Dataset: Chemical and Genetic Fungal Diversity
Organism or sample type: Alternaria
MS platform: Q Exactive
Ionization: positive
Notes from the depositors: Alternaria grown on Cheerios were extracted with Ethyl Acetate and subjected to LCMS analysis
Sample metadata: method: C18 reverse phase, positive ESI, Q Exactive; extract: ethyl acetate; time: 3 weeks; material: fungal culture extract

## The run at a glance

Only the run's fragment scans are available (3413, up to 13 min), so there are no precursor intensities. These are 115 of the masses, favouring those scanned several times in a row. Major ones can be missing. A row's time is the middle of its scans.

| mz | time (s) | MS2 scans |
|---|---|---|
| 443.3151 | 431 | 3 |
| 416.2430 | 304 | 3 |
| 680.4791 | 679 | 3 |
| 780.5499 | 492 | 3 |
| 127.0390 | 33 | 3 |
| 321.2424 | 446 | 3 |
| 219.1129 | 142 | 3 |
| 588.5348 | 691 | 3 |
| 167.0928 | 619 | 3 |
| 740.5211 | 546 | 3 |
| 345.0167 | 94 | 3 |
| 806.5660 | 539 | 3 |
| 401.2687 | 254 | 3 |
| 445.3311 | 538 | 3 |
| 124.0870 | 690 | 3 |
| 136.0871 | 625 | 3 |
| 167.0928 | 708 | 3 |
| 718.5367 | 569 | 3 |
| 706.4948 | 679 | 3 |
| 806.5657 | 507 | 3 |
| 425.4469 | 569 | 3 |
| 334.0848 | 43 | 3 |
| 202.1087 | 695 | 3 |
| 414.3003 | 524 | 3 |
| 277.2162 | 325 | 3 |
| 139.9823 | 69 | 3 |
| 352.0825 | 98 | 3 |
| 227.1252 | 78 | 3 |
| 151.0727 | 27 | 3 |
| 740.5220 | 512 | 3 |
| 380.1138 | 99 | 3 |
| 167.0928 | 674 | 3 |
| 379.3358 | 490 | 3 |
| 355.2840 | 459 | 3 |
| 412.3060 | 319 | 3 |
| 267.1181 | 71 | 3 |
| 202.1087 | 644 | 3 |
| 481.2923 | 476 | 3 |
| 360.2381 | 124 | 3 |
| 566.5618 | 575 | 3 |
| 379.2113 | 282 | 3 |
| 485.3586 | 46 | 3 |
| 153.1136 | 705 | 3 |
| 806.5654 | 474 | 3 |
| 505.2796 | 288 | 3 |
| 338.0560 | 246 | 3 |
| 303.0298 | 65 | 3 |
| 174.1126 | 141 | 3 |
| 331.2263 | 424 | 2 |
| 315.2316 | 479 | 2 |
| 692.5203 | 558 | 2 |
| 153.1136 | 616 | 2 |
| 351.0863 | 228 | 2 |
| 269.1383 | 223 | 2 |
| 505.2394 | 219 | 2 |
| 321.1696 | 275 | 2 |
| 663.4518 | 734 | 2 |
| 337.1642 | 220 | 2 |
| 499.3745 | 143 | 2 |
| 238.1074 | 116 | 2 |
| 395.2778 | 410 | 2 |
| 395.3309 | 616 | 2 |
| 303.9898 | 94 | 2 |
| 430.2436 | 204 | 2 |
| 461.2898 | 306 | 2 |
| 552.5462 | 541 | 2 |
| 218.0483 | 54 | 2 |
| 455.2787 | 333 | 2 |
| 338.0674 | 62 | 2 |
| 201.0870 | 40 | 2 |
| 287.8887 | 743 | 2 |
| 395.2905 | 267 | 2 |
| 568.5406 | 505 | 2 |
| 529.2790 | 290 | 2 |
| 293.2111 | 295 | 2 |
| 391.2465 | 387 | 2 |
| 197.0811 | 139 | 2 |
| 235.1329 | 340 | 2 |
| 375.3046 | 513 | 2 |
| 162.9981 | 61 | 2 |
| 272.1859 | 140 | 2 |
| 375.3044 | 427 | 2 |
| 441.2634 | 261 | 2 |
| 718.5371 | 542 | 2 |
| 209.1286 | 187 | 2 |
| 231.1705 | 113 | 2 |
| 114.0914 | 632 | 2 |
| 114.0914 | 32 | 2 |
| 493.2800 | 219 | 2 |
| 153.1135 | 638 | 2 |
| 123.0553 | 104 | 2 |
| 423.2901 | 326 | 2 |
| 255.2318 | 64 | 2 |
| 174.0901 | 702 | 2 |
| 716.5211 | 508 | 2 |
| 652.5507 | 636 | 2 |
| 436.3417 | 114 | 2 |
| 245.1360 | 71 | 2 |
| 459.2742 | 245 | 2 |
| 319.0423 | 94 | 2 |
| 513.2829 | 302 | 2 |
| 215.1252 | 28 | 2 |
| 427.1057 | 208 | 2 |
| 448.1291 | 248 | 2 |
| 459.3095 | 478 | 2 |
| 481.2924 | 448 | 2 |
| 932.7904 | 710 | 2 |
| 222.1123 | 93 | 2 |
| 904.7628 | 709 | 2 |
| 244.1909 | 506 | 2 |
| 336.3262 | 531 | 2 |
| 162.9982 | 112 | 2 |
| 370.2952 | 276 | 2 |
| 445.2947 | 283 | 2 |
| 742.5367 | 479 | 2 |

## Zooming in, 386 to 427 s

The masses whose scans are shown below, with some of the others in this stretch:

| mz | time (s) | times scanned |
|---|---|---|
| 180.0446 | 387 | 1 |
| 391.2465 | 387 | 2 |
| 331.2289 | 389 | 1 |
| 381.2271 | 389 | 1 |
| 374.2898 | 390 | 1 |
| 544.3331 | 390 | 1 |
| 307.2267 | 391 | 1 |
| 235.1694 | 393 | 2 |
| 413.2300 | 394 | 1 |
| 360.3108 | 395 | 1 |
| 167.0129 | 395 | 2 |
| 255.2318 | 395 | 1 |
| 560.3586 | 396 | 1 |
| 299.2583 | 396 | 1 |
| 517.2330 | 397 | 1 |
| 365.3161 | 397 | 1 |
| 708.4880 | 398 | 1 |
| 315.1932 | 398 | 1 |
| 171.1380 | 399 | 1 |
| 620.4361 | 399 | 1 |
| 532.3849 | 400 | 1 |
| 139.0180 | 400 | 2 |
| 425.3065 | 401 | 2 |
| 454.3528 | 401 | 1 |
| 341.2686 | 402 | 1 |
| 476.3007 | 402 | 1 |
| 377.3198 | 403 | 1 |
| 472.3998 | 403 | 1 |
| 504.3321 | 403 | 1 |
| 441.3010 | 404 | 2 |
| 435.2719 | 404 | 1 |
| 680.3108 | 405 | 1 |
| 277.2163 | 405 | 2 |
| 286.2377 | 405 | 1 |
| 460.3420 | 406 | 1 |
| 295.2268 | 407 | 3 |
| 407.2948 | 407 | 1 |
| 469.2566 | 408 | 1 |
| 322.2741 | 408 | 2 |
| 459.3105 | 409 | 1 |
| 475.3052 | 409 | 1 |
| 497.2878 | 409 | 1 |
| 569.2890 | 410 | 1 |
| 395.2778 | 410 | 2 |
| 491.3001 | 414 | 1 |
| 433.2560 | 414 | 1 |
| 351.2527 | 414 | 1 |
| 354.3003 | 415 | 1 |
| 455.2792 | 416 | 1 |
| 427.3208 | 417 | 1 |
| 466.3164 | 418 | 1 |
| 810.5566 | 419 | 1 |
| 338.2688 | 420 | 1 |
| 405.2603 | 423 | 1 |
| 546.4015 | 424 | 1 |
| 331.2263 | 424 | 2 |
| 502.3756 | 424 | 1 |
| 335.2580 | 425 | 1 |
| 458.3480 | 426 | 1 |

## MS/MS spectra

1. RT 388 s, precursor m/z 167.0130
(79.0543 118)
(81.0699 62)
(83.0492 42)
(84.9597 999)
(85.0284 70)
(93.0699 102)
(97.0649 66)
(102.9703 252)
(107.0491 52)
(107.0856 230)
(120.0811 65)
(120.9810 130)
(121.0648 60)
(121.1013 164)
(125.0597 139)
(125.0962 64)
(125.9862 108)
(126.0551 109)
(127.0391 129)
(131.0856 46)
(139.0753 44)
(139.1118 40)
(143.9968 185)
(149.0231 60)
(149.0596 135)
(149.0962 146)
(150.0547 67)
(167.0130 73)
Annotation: Probably not a sample metabolite as such: calcium adduct ion, CaC5H7N2O2+.

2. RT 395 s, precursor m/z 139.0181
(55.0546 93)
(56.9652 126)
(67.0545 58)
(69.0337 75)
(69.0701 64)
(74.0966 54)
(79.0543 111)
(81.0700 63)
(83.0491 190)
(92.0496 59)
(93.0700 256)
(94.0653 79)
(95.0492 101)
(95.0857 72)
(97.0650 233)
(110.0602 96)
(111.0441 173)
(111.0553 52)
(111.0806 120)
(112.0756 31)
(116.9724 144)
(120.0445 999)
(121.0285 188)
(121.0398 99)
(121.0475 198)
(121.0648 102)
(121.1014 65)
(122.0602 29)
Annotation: Probably not a sample metabolite as such: calcium adduct ion, CaC4H7N2O+. This scan alone may not settle the call.

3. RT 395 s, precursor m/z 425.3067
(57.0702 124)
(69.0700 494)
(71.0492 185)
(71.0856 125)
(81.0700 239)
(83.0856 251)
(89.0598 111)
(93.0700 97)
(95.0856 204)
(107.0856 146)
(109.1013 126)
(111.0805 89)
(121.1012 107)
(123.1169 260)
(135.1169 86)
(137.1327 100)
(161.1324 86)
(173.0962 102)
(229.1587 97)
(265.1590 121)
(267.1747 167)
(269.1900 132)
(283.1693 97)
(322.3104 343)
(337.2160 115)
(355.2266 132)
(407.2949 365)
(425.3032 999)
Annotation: Best ion formula, uncertain: C28H41O3+. This scan alone may not settle the call.
Peak assignments:
- m/z 425.3032 precursor
- m/z 407.2949 C28H39O2+ (H2O lost)
- m/z 355.2266 C23H31O3+ (C5H10 lost)
- m/z 337.2160 C23H29O2+ (C5H12O lost)
- m/z 283.1693 C19H23O2+ (C9H18O lost)
- m/z 269.1900 C19H25O+ (C9H16O2 lost)
- m/z 267.1747 C19H23O+ (C9H18O2 lost)
- m/z 265.1590 C19H21O+ (C9H20O2 lost)
- m/z 229.1587 C16H21O+ (C12H20O2 lost)
- m/z 173.0962 C12H13O+
- m/z 161.1324 C12H17+
- m/z 137.1327 C10H17+
- m/z 135.1169 C10H15+
- m/z 111.0805 C7H11O+
- m/z 109.1013 C8H13+
- m/z 107.0856 C8H11+
- m/z 95.0856 C7H11+
- m/z 93.0700 C7H9+
- m/z 83.0856 C6H11+
- m/z 81.0700 C6H9+
- m/z 71.0856 C5H11+
- m/z 71.0492 C4H7O+
- m/z 69.0700 C5H9+
- m/z 57.0702 C4H9+

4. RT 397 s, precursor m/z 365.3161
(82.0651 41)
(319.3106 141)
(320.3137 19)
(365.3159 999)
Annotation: Ion formula C22H41N2O2+; adduct and structure open.
Peak assignments:
- m/z 365.3159 precursor
- m/z 319.3106 C21H39N2+ (CH2O2 lost)
- m/z 82.0651 C5H8N+

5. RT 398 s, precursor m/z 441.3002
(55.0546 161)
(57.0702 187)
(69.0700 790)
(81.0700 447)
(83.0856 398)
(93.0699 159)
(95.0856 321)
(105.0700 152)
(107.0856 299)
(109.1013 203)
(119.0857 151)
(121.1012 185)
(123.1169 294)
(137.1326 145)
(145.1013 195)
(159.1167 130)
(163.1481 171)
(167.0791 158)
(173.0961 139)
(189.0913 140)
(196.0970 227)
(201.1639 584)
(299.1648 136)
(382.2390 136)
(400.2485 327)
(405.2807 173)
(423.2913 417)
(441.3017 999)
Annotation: Ion C28H41O4+, likely [M+H]+ of C28H40O4; structure open.
Peak assignments:
- m/z 441.3017 precursor
- m/z 299.1648 C19H23O3+ (C9H18O lost)
- m/z 201.1639 C15H21+
- m/z 189.0913 C12H13O2+
- m/z 173.0961 C12H13O+
- m/z 163.1481 C12H19+
- m/z 159.1167 C12H15+
- m/z 145.1013 C11H13+
- m/z 137.1326 C10H17+
- m/z 119.0857 C9H11+
- m/z 109.1013 C8H13+
- m/z 107.0856 C8H11+
- m/z 105.0700 C8H9+
- m/z 95.0856 C7H11+
- m/z 93.0699 C7H9+
- m/z 83.0856 C6H11+
- m/z 81.0700 C6H9+
- m/z 69.0700 C5H9+
- m/z 57.0702 C4H9+
- m/z 55.0546 C4H7+

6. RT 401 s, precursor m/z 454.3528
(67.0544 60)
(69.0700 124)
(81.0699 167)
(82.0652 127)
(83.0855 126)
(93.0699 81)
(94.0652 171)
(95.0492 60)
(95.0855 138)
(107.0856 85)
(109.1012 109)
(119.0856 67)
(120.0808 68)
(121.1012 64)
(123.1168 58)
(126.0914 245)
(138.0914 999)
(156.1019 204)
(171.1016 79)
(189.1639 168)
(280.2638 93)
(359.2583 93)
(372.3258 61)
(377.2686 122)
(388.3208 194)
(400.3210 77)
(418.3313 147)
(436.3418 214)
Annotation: Ion formula C26H48NO5+; adduct and structure open.
Peak assignments:
- m/z 436.3418 C26H46NO4+ (H2O lost)
- m/z 418.3313 C26H44NO3+ (2 H2O lost)
- m/z 400.3210 C26H42NO2+ (3 H2O lost)
- m/z 388.3208 C25H42NO2+
- m/z 377.2686 C23H37O4+
- m/z 372.3258 C25H42NO+
- m/z 359.2583 C23H35O3+
- m/z 280.2638 C18H34NO+ (C8H14O4 lost)
- m/z 189.1639 C14H21+
- m/z 171.1016 C9H15O3+
- m/z 156.1019 C8H14NO2+
- m/z 138.0914 C8H12NO+
- m/z 126.0914 C7H12NO+
- m/z 120.0808 C8H10N+
- m/z 119.0856 C9H11+
- m/z 109.1012 C8H13+
- m/z 107.0856 C8H11+
- m/z 95.0855 C7H11+
- m/z 95.0492 C6H7O+
- m/z 94.0652 C6H8N+
- m/z 93.0699 C7H9+
- m/z 83.0855 C6H11+
- m/z 82.0652 C5H8N+
- m/z 81.0699 C6H9+
- m/z 69.0700 C5H9+
- m/z 67.0544 C5H7+

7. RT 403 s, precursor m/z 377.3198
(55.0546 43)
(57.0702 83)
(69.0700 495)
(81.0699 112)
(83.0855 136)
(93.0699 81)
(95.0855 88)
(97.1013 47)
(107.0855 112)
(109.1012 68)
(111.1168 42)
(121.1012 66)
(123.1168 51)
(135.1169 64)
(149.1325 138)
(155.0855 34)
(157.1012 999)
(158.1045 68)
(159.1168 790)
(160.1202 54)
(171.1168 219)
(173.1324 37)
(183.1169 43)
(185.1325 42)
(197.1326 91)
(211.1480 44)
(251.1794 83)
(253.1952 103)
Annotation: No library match. Candidate ion formulas, none certain: C28H41+ 0.80. Assuming C28H41+: fragment formulas: 253.1952 C19H25+, 251.1794 C19H23+, 211.1480 C16H19+, 197.1326 C15H17+, 185.1325 C14H17+, 183.1169 C14H15+, 171.1168 C13H15+, 159.1168 C12H15+, 157.1012 C12H13+, 149.1325 C11H17+, 135.1169 C10H15+, 111.1168 C8H15+, 109.1012 C8H13+, 107.0855 C8H11+, 97.1013 C7H13+, 95.0855 C7H11+, 93.0699 C7H9+, 83.0855 C6H11+, 81.0699 C6H9+, 69.0700 C5H9+, 57.0702 C4H9+, 55.0546 C4H7+.

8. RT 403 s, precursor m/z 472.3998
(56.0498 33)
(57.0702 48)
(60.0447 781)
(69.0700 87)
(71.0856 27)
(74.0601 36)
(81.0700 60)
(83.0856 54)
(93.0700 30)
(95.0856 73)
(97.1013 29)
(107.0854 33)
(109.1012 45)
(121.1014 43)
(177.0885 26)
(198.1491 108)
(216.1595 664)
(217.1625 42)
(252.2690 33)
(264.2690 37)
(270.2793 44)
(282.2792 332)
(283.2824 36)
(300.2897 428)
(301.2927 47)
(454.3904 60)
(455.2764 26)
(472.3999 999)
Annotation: A weak lead: Cer 27:1;O4, C27H53NO5, [M+H]+.
Peak assignments:
- m/z 472.3999 precursor
- m/z 454.3904 C27H52NO4+ (H2O lost)
- m/z 300.2897 C18H38NO2+ (C9H16O3 lost)
- m/z 282.2792 C18H36NO+ (C9H18O4 lost)
- m/z 270.2793 C17H36NO+
- m/z 264.2690 C18H34N+
- m/z 252.2690 C17H34N+
- m/z 216.1595 C11H22NO3+
- m/z 198.1491 C11H20NO2+
- m/z 109.1012 C8H13+
- m/z 107.0854 C8H11+
- m/z 95.0856 C7H11+
- m/z 83.0856 C6H11+
- m/z 81.0700 C6H9+
- m/z 74.0601 C3H8NO+
- m/z 69.0700 C5H9+
- m/z 60.0447 C2H6NO+
- m/z 57.0702 C4H9+
- m/z 56.0498 C3H6N+

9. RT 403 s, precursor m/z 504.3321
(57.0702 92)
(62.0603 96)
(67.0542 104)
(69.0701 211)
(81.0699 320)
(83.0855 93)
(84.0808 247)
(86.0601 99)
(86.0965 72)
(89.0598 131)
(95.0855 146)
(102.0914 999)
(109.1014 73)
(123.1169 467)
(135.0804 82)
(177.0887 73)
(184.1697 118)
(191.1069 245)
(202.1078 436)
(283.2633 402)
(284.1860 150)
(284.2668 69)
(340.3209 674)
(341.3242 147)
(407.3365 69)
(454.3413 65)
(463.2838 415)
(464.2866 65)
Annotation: Best ion formula, uncertain: C29H46NO6+. This scan alone may not settle the call.
Peak assignments:
- m/z 340.3209 C21H42NO2+ (C8H4O4 lost)
- m/z 284.1860 C15H26NO4+
- m/z 283.2633 C18H35O2+
- m/z 202.1078 C9H16NO4+
- m/z 191.1069 C12H15O2+
- m/z 184.1697 C11H22NO+
- m/z 135.0804 C9H11O+
- m/z 109.1014 C8H13+
- m/z 102.0914 C5H12NO+
- m/z 95.0855 C7H11+
- m/z 86.0965 C5H12N+
- m/z 86.0601 C4H8NO+
- m/z 84.0808 C5H10N+
- m/z 83.0855 C6H11+
- m/z 81.0699 C6H9+
- m/z 69.0701 C5H9+
- m/z 67.0542 C5H7+
- m/z 62.0603 C2H8NO+
- m/z 57.0702 C4H9+

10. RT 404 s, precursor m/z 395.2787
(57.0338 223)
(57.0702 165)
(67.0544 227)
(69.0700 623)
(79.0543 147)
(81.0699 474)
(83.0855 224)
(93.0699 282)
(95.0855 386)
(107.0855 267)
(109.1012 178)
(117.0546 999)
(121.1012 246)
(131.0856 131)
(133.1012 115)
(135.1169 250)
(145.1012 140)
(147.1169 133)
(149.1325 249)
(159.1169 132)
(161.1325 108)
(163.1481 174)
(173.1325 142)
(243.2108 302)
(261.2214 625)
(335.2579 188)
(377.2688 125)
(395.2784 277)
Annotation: Best ion formula, uncertain: C23H39O5+.
Peak assignments:
- m/z 395.2784 precursor
- m/z 377.2688 C23H37O4+ (H2O lost)
- m/z 335.2579 C21H35O3+ (C2H4O2 lost)
- m/z 261.2214 C18H29O+ (C5H10O4 lost)
- m/z 243.2108 C18H27+ (C5H12O5 lost)
- m/z 173.1325 C13H17+
- m/z 163.1481 C12H19+
- m/z 161.1325 C12H17+
- m/z 159.1169 C12H15+
- m/z 149.1325 C11H17+
- m/z 147.1169 C11H15+
- m/z 145.1012 C11H13+
- m/z 135.1169 C10H15+
- m/z 131.0856 C10H11+
- m/z 117.0546 C5H9O3+
- m/z 109.1012 C8H13+
- m/z 107.0855 C8H11+
- m/z 95.0855 C7H11+
- m/z 93.0699 C7H9+
- m/z 83.0855 C6H11+
- m/z 81.0699 C6H9+
- m/z 79.0543 C6H7+
- m/z 69.0700 C5H9+
- m/z 67.0544 C5H7+
- m/z 57.0702 C4H9+
- m/z 57.0338 C3H5O+

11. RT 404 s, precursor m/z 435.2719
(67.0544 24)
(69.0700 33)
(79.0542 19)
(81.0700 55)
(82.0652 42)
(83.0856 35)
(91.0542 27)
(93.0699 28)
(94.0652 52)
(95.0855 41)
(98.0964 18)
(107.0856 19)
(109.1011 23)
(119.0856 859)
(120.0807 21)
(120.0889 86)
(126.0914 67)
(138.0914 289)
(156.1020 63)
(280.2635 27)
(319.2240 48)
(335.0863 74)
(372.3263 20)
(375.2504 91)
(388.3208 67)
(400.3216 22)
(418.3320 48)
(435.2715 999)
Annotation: Best ion formula, uncertain: C23H40NaO6+.
Peak assignments:
- m/z 435.2715 precursor
- m/z 375.2504 C21H36NaO4+ (C2H4O2 lost)
- m/z 319.2240 C18H32NaO3+ (C5H8O3 lost)
- m/z 119.0856 C9H11+
- m/z 95.0855 C7H11+
- m/z 83.0856 C6H11+
- m/z 81.0700 C6H9+

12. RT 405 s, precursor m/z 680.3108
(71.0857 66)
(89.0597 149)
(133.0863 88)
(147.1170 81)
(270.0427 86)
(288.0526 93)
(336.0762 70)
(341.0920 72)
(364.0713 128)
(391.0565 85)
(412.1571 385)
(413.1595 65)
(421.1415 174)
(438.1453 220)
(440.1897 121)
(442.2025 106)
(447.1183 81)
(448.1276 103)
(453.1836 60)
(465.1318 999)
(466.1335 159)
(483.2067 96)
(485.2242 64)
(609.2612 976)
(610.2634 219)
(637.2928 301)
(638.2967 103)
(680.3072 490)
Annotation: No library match. No formula scored well. Small ions: 147.1170 C11H15+, 89.0597 C4H9O2+, 71.0857 C5H11+.

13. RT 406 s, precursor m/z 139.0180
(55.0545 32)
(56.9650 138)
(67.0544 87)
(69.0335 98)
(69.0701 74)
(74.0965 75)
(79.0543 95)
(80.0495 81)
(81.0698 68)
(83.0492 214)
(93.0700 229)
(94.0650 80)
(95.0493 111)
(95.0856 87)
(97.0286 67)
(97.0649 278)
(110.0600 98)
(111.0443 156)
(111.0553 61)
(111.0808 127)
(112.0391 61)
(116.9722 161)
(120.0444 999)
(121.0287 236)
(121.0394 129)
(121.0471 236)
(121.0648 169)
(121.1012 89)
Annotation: Probably not a sample metabolite as such: calcium adduct ion, CaC4H7N2O+. This scan alone may not settle the call.

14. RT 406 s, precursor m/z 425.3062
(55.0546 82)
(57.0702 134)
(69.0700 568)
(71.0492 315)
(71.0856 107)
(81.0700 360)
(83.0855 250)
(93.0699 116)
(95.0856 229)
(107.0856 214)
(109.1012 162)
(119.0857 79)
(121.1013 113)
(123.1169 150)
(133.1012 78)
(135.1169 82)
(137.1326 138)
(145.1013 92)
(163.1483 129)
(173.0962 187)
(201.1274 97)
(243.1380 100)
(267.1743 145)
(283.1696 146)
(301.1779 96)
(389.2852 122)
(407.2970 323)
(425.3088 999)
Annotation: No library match. No formula scored well. Mass differences fit H2O to 407.2970, 2 H2O to 389.2852. Small ions: 163.1483 C12H19+, 145.1013 C11H13+, 137.1326 C10H17+, 135.1169 C10H15+, 119.0857 C9H11+, 109.1012 C8H13+, 107.0856 C8H11+, 95.0856 C7H11+, 93.0699 C7H9+, 83.0855 C6H11+, 81.0700 C6H9+, 71.0856 C5H11+, 71.0492 C4H7O+, 69.0700 C5H9+, 57.0702 C4H9+, 55.0546 C4H7+.

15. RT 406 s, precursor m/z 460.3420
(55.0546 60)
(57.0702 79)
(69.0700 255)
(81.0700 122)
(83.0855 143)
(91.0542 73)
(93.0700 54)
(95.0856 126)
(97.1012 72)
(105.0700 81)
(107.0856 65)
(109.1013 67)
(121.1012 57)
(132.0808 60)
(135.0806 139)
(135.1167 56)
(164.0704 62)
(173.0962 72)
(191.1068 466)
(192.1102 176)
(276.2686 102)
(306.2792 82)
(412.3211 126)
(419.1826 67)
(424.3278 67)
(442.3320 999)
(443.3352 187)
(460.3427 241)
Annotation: Ion formula C28H46NO4+; adduct and structure open.
Peak assignments:
- m/z 460.3427 precursor
- m/z 442.3320 C28H44NO3+ (H2O lost)
- m/z 412.3211 C27H42NO2+ (CH4O2 lost)
- m/z 306.2792 C20H36NO+ (C8H10O3 lost)
- m/z 276.2686 C19H34N+ (C9H12O4 lost)
- m/z 191.1068 C12H15O2+
- m/z 173.0962 C12H13O+
- m/z 164.0704 C9H10NO2+
- m/z 135.1167 C10H15+
- m/z 135.0806 C9H11O+
- m/z 132.0808 C9H10N+
- m/z 109.1013 C8H13+
- m/z 107.0856 C8H11+
- m/z 105.0700 C8H9+
- m/z 97.1012 C7H13+
- m/z 95.0856 C7H11+
- m/z 93.0700 C7H9+
- m/z 91.0542 C7H7+
- m/z 83.0855 C6H11+
- m/z 81.0700 C6H9+
- m/z 69.0700 C5H9+
- m/z 57.0702 C4H9+
- m/z 55.0546 C4H7+

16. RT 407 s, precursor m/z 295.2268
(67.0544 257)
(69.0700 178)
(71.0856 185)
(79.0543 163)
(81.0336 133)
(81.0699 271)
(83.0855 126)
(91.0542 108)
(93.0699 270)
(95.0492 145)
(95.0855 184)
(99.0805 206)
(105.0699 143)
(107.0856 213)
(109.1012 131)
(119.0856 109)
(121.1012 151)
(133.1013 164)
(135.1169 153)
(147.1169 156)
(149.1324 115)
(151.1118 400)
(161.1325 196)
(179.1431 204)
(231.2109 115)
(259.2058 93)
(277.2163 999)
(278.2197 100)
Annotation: A weak lead: FA 18:3;O, C18H30O3, [M+H]+.
Peak assignments:
- m/z 277.2163 C18H29O2+ (H2O lost)
- m/z 259.2058 C18H27O+ (2 H2O lost)
- m/z 231.2109 C17H27+ (CH2O2 + H2O lost)
- m/z 179.1431 C12H19O+ (C6H12O2 lost)
- m/z 161.1325 C12H17+ (C6H14O3 lost)
- m/z 151.1118 C10H15O+ (C8H16O2 lost)
- m/z 149.1324 C11H17+ (C7H14O3 lost)
- m/z 147.1169 C11H15+ (C7H16O3 lost)
- m/z 135.1169 C10H15+ (C8H16O3 lost)
- m/z 119.0856 C9H11+ (C9H20O3 lost)
- m/z 109.1012 C8H13+ (C10H18O3 lost)
- m/z 107.0856 C8H11+ (C10H20O3 lost)
- m/z 105.0699 C8H9+ (C10H22O3 lost)
- m/z 99.0805 C6H11O+ (C12H20O2 lost)
- m/z 95.0855 C7H11+
- m/z 95.0492 C6H7O+
- m/z 93.0699 C7H9+
- m/z 91.0542 C7H7+
- m/z 83.0855 C6H11+
- m/z 81.0699 C6H9+
- m/z 81.0336 C5H5O+
- m/z 79.0543 C6H7+
- m/z 71.0856 C5H11+
- m/z 69.0700 C5H9+
- m/z 67.0544 C5H7+

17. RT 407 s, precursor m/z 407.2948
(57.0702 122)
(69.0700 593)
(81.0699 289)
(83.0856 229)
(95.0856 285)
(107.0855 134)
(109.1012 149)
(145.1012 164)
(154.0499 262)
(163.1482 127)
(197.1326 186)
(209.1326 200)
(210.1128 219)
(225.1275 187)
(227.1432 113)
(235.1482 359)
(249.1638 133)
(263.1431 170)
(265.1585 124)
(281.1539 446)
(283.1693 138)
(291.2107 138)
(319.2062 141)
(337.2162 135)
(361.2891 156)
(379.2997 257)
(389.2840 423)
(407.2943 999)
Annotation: Best ion formula, uncertain: C28H39O2+. This scan alone may not settle the call.
Peak assignments:
- m/z 407.2943 precursor
- m/z 389.2840 C28H37O+ (H2O lost)
- m/z 379.2997 C27H39O+ (CO lost)
- m/z 361.2891 C27H37+ (CH2O2 lost)
- m/z 337.2162 C23H29O2+ (C5H10 lost)
- m/z 319.2062 C23H27O+ (C5H12O lost)
- m/z 291.2107 C22H27+ (C6H12O2 lost)
- m/z 283.1693 C19H23O2+ (C9H16 lost)
- m/z 281.1539 C19H21O2+ (C9H18 lost)
- m/z 265.1585 C19H21O+ (C9H18O lost)
- m/z 263.1431 C19H19O+ (C9H20O lost)
- m/z 249.1638 C19H21+ (C9H18O2 lost)
- m/z 235.1482 C18H19+ (C10H20O2 lost)
- m/z 227.1432 C16H19O+ (C12H20O lost)
- m/z 225.1275 C16H17O+ (C12H22O lost)
- m/z 209.1326 C16H17+ (C12H22O2 lost)
- m/z 197.1326 C15H17+
- m/z 163.1482 C12H19+
- m/z 145.1012 C11H13+
- m/z 109.1012 C8H13+
- m/z 107.0855 C8H11+
- m/z 95.0856 C7H11+
- m/z 83.0856 C6H11+
- m/z 81.0699 C6H9+
- m/z 69.0700 C5H9+
- m/z 57.0702 C4H9+

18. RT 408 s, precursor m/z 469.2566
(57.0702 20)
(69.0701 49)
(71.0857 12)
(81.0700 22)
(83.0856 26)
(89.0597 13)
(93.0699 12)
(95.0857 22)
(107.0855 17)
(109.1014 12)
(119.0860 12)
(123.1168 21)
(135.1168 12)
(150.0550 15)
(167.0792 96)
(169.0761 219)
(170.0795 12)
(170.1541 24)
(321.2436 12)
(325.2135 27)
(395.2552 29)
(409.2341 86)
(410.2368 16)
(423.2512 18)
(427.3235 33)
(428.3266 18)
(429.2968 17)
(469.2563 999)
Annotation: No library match. No formula scored well. Mass differences fit C2H2O3 to 395.2552. Small ions: 170.1541 C10H20NO+, 135.1168 C10H15+, 119.0860 C9H11+, 109.1014 C8H13+, 107.0855 C8H11+, 95.0857 C7H11+, 93.0699 C7H9+, 89.0597 C4H9O2+, 83.0856 C6H11+, 81.0700 C6H9+, 71.0857 C5H11+, 69.0701 C5H9+, 57.0702 C4H9+.

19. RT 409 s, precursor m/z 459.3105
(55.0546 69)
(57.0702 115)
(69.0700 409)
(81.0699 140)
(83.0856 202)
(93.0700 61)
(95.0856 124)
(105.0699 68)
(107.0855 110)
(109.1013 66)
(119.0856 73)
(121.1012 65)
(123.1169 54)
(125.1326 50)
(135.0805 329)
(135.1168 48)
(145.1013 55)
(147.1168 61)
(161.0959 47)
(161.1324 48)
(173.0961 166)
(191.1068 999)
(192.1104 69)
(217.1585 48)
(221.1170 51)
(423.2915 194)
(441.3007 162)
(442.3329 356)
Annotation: Ion formula C28H43O5+; adduct and structure open. This scan alone may not settle the call.
Peak assignments:
- m/z 441.3007 C28H41O4+ (H2O lost)
- m/z 221.1170 C13H17O3+
- m/z 217.1585 C15H21O+
- m/z 191.1068 C12H15O2+
- m/z 173.0961 C12H13O+
- m/z 161.1324 C12H17+
- m/z 161.0959 C11H13O+
- m/z 147.1168 C11H15+
- m/z 145.1013 C11H13+
- m/z 135.1168 C10H15+
- m/z 135.0805 C9H11O+
- m/z 125.1326 C9H17+
- m/z 119.0856 C9H11+
- m/z 109.1013 C8H13+
- m/z 107.0855 C8H11+
- m/z 105.0699 C8H9+
- m/z 95.0856 C7H11+
- m/z 93.0700 C7H9+
- m/z 83.0856 C6H11+
- m/z 81.0699 C6H9+
- m/z 69.0700 C5H9+
- m/z 57.0702 C4H9+
- m/z 55.0546 C4H7+

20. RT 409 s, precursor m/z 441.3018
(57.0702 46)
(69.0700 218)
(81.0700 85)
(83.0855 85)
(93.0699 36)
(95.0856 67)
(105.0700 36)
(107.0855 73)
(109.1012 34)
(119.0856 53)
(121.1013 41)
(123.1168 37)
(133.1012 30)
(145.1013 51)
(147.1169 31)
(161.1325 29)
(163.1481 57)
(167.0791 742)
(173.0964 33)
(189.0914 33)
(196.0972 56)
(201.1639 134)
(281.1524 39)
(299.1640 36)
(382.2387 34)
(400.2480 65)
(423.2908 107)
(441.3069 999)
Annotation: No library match. No formula scored well. Mass differences fit H2O to 423.2908. Small ions: 163.1481 C12H19+, 145.1013 C11H13+, 119.0856 C9H11+, 107.0855 C8H11+, 95.0856 C7H11+, 83.0855 C6H11+, 81.0700 C6H9+, 69.0700 C5H9+, 57.0702 C4H9+.

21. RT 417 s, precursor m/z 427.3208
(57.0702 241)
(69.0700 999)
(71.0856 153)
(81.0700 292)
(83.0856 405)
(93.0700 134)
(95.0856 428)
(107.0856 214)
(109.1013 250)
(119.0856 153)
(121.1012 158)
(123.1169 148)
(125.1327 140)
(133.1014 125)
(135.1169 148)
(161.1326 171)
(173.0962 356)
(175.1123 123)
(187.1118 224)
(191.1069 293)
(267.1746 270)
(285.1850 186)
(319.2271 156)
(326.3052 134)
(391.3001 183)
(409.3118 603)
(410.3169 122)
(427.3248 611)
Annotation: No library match. No formula scored well. Mass differences fit 2 H2O to 391.3001. Small ions: 161.1326 C12H17+, 135.1169 C10H15+, 125.1327 C9H17+, 119.0856 C9H11+, 109.1013 C8H13+, 107.0856 C8H11+, 95.0856 C7H11+, 93.0700 C7H9+, 83.0856 C6H11+, 81.0700 C6H9+, 71.0856 C5H11+, 69.0700 C5H9+, 57.0702 C4H9+.

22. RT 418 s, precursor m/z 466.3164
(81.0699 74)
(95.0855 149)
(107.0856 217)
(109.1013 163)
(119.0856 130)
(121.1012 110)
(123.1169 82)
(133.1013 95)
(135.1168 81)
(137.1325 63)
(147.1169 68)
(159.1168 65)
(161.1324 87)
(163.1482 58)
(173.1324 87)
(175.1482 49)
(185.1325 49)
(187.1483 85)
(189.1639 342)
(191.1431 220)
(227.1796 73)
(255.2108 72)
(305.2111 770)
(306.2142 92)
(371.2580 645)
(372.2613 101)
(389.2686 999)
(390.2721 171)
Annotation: Ion C26H44NO6+, likely [M+NH4]+ of C26H40O6; structure open.
Peak assignments:
- m/z 389.2686 C24H37O4+ (C2H7NO2 lost)
- m/z 371.2580 C24H35O3+
- m/z 305.2111 C19H29O3+ (C7H15NO3 lost)
- m/z 255.2108 C19H27+
- m/z 227.1796 C17H23+
- m/z 191.1431 C13H19O+
- m/z 189.1639 C14H21+
- m/z 187.1483 C14H19+
- m/z 185.1325 C14H17+
- m/z 175.1482 C13H19+
- m/z 173.1324 C13H17+
- m/z 163.1482 C12H19+
- m/z 161.1324 C12H17+
- m/z 159.1168 C12H15+
- m/z 147.1169 C11H15+
- m/z 137.1325 C10H17+
- m/z 135.1168 C10H15+
- m/z 119.0856 C9H11+
- m/z 109.1013 C8H13+
- m/z 107.0856 C8H11+
- m/z 95.0855 C7H11+
- m/z 81.0699 C6H9+

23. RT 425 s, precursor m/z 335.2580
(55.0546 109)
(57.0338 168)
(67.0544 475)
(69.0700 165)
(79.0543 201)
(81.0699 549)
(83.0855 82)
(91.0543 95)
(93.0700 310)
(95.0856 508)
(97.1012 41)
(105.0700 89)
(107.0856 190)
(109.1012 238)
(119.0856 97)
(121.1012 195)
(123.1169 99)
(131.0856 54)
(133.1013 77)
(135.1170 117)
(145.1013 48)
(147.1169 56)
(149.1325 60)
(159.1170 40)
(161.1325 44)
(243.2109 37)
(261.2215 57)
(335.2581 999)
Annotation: Ion formula C21H35O3+; adduct and structure open.
Peak assignments:
- m/z 335.2581 precursor
- m/z 261.2215 C18H29O+ (C3H6O2 lost)
- m/z 243.2109 C18H27+ (C3H8O3 lost)
- m/z 161.1325 C12H17+ (C9H18O3 lost)
- m/z 159.1170 C12H15+ (C9H20O3 lost)
- m/z 149.1325 C11H17+ (C10H18O3 lost)
- m/z 147.1169 C11H15+ (C10H20O3 lost)
- m/z 145.1013 C11H13+ (C10H22O3 lost)
- m/z 135.1170 C10H15+
- m/z 131.0856 C10H11+
- m/z 119.0856 C9H11+
- m/z 109.1012 C8H13+
- m/z 107.0856 C8H11+
- m/z 105.0700 C8H9+
- m/z 97.1012 C7H13+
- m/z 95.0856 C7H11+
- m/z 93.0700 C7H9+
- m/z 91.0543 C7H7+
- m/z 83.0855 C6H11+
- m/z 81.0699 C6H9+
- m/z 79.0543 C6H7+
- m/z 69.0700 C5H9+
- m/z 67.0544 C5H7+
- m/z 57.0338 C3H5O+
- m/z 55.0546 C4H7+

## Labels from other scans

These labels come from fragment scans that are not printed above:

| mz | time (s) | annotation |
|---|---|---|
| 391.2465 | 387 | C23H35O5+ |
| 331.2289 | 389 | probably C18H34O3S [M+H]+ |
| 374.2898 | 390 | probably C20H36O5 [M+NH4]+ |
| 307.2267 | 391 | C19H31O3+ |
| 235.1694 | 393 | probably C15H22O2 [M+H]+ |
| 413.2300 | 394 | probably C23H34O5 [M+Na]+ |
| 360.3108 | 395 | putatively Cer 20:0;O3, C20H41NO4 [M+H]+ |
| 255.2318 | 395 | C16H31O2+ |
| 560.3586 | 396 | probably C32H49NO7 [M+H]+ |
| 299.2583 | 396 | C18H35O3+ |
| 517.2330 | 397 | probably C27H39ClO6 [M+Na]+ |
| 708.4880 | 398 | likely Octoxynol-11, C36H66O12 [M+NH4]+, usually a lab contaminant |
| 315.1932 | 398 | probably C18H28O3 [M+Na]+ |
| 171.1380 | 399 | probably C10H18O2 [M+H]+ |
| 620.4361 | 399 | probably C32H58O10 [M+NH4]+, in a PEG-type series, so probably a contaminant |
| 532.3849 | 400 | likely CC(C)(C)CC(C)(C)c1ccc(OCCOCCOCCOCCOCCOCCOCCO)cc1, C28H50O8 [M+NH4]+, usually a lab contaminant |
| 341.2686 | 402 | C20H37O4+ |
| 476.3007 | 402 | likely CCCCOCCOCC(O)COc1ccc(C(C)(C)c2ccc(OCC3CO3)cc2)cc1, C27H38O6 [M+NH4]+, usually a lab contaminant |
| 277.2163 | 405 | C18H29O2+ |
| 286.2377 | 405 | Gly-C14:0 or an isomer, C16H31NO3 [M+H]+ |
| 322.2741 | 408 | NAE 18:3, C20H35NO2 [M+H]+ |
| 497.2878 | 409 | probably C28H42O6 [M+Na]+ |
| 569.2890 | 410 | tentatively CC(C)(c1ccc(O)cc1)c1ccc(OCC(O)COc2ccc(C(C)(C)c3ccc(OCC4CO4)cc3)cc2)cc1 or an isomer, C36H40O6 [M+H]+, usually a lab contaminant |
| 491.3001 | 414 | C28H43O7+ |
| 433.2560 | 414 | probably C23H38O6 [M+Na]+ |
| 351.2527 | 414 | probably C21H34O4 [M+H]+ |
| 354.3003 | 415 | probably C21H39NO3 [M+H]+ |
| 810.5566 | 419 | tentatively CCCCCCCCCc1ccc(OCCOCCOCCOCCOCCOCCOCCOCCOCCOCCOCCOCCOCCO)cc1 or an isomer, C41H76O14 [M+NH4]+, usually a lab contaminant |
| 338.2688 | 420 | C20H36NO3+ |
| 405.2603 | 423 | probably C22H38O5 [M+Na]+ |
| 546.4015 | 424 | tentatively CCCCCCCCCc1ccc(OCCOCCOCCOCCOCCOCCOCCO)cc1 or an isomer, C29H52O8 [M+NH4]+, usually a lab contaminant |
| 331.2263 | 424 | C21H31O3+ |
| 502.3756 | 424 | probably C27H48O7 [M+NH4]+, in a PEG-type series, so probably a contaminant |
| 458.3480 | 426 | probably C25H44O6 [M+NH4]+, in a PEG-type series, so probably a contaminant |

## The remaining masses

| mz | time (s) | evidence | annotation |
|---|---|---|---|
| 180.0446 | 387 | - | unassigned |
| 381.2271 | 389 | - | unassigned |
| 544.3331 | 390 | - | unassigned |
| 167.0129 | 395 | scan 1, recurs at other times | probably a calcium adduct ion (perhaps background, or a peak's tail) |
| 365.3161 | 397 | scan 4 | C22H41N2O2+ |
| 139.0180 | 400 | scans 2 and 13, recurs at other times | probably a calcium adduct ion (perhaps background, or a peak's tail) |
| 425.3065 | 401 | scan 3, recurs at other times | tentatively C28H41O3+ (perhaps background, or a peak's tail) |
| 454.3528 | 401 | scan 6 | C26H48NO5+ |
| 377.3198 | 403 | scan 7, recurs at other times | unassigned (perhaps background, or a peak's tail) |
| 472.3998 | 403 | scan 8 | tentatively Cer 27:1;O4, C27H53NO5 [M+H]+ |
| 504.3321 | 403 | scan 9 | tentatively C29H46NO6+ |
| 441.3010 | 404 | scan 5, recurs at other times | probably C28H40O4 [M+H]+ (perhaps background, or a peak's tail) |
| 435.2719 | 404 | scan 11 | tentatively C23H40NaO6+ |
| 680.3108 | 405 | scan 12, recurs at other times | unassigned (perhaps background, or a peak's tail) |
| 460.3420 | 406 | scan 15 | C28H46NO4+ |
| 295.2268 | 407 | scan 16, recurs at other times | tentatively FA 18:3;O, C18H30O3 [M+H]+ (perhaps background, or a peak's tail) |
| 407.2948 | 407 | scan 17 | tentatively C28H39O2+ |
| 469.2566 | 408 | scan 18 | unassigned |
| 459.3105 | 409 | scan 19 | probably C28H43O5+ |
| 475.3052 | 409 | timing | probably [M+H]+ of the molecule that gives 497.2878 (C28H42O6) |
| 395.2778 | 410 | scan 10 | tentatively C23H39O5+ |
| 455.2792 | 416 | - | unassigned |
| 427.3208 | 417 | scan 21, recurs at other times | unassigned (perhaps background, or a peak's tail) |
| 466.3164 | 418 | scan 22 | probably C26H40O6 [M+NH4]+ |
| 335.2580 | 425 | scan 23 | C21H35O3+ |

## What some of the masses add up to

- At 409 s, 2 masses probably come from one molecule, C28H42O6: 497.2878 [M+Na]+ and 475.3052 [M+H]+.